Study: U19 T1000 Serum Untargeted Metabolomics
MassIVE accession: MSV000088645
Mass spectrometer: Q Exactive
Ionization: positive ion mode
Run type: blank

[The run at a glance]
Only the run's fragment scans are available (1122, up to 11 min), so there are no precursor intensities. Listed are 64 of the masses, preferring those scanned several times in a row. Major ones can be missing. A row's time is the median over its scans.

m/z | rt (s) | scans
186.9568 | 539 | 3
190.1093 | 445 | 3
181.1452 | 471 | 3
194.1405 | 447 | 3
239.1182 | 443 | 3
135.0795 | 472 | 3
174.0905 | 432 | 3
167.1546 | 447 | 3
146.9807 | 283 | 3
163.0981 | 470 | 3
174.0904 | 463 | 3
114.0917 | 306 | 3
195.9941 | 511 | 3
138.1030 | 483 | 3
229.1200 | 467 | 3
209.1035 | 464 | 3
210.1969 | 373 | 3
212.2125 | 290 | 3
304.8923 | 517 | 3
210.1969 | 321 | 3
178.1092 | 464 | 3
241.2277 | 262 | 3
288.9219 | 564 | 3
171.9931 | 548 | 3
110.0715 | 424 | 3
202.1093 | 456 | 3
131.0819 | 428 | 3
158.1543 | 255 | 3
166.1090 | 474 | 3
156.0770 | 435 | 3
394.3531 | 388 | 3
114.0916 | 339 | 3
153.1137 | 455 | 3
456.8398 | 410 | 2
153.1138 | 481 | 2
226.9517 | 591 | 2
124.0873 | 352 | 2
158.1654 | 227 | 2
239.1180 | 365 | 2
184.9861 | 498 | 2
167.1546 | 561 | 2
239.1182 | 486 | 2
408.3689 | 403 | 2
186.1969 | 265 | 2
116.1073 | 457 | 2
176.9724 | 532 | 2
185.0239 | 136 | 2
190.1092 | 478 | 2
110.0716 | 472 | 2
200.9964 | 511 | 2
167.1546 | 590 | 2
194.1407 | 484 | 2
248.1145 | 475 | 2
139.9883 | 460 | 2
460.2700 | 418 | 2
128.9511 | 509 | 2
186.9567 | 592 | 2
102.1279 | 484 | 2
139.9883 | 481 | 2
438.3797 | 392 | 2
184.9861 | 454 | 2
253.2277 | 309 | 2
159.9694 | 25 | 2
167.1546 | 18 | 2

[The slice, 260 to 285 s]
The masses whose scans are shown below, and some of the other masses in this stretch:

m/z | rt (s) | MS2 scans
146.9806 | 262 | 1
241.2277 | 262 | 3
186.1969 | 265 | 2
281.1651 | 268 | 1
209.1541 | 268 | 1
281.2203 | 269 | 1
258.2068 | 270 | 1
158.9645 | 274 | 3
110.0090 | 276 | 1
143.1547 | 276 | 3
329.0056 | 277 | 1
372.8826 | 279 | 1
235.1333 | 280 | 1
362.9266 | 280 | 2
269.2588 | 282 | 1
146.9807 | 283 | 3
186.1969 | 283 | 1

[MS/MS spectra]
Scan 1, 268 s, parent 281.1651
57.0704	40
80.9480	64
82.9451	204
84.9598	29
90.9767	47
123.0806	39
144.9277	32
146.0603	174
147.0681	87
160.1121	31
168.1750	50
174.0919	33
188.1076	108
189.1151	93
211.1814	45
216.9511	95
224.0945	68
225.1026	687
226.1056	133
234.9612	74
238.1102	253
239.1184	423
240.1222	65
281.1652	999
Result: Ion formula probably C18H21N2O+. Confidence 0.73.
Peak assignments: 57.0704: C4H9+; 123.0806: C8H11O+; 146.0603: C9H8NO+; 147.0681: C9H9NO+•; 160.1121: C11H14N+; 174.0919: C11H12NO+; 188.1076: C12H14NO+ (C6H7N lost); 189.1151: C12H15NO+•; 225.1026: C14H13N2O+ (C4H8 lost); 238.1102: C15H14N2O+•; 239.1184: C15H15N2O+ (C3H6 lost); 281.1652: C18H21N2O+ precursor

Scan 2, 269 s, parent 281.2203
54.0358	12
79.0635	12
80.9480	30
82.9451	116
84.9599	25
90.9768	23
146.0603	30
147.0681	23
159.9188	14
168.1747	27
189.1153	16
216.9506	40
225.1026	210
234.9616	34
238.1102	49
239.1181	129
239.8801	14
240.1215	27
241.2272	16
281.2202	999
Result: Composition C14H30N2NaO2+; not identified further. Another ion of the same compound would help confirm this.

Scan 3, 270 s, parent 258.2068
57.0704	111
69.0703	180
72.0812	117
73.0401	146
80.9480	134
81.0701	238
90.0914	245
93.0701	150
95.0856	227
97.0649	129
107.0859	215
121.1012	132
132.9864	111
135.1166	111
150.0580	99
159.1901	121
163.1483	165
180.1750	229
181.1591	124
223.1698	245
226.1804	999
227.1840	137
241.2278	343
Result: Ion C14H28NO3+, likely [M+H]+ of C14H27NO3; structure open. Confidence 0.90.
Peak assignments: 57.0704: C4H9+; 69.0703: C5H9+; 72.0812: C4H10N+; 81.0701: C6H9+; 90.0914: C4H12NO+; 93.0701: C7H9+; 95.0856: C7H11+; 97.0649: C6H9O+; 107.0859: C8H11+; 121.1012: C9H13+; 135.1166: C10H15+; 163.1483: C12H19+; 180.1750: C12H22N+ (C2H6O3 lost); 181.1591: C12H21O+ (C2H7NO2 lost); 223.1698: C14H23O2+ (H2O + NH3 lost); 226.1804: C13H24NO2+ (CH4O lost)

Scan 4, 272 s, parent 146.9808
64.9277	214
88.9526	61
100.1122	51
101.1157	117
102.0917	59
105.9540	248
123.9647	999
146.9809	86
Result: Likely inorganic or metal-containing ion. Confidence 0.80.

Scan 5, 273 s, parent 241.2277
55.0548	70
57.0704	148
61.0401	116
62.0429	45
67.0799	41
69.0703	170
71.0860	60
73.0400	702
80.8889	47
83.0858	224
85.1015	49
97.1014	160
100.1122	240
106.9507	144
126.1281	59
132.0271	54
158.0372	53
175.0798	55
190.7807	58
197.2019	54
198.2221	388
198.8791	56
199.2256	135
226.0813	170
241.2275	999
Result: Ion C14H29N2O+, likely [M+H]+ of C14H28N2O; structure open. Confidence 0.86.
Peak assignments: 55.0548: C4H7+; 57.0704: C4H9+; 69.0703: C5H9+; 71.0860: C5H11+; 73.0400: C2H5N2O+; 83.0858: C6H11+; 85.1015: C6H13+; 97.1014: C7H13+; 100.1122: C6H14N+; 126.1281: C8H16N+; 197.2019: C12H25N2+ (C2H4O lost); 198.2221: C13H28N+ (HNCO lost); 241.2275: C14H29N2O+ precursor
Candidates for C14H28N2O [M+H]+, with the chance of each: 5,5-dipentyl-1,3-diazinan-2-one, CCCCCC1(CCCCC)CNC(=O)NC1: 8%; 4-undecylimidazolidin-2-one, CCCCCCCCCCCC1CNC(=O)N1: 8%; not listed: 84%

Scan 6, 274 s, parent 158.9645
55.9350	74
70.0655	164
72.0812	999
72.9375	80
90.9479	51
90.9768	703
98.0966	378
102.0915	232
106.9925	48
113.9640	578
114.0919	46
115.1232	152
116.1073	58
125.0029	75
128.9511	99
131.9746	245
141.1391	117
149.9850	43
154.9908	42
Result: Likely salt cluster ion. This scan alone may not settle the call. Confidence 0.78.

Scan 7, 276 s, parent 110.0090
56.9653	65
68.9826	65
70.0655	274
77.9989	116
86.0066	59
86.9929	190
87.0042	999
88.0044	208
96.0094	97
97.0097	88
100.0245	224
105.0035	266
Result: Likely magnesium adduct ion: MgC3H4NO2+. Confidence 0.94.

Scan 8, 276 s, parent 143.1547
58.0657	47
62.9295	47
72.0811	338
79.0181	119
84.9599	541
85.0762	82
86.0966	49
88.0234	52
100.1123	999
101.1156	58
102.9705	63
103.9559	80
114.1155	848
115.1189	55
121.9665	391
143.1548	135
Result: Ion C8H19N2+, likely [M+H]+ of C8H18N2; structure open. Confidence 0.74.
Peak assignments: 58.0657: C3H8N+ (C5H11N lost); 72.0811: C4H10N+ (C4H9N lost); 85.0762: C4H9N2+ (C4H10 lost); 86.0966: C5H12N+ (C3H7N lost); 100.1123: C6H14N+ (C2H5N lost); 143.1548: C8H19N2+ precursor

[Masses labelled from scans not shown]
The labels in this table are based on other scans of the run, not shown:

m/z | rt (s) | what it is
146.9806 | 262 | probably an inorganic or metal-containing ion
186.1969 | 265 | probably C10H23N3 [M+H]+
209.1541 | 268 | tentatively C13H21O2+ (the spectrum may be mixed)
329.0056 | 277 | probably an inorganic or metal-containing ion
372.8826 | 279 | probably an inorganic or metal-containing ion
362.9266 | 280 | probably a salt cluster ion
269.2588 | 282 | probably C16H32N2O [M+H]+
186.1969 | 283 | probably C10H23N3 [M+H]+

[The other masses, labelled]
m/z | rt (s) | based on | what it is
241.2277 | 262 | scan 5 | probably C14H28N2O [M+H]+
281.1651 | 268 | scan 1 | tentatively C18H21N2O+
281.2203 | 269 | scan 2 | probably C14H30N2NaO2+
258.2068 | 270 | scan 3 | probably C14H27NO3 [M+H]+
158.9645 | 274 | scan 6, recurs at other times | probably a salt cluster ion (perhaps background, or a peak's tail)
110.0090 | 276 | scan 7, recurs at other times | probably a magnesium adduct ion (perhaps background, or a peak's tail)
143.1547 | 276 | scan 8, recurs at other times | probably C8H18N2 [M+H]+ (perhaps background, or a peak's tail)
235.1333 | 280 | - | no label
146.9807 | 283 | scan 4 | probably an inorganic or metal-containing ion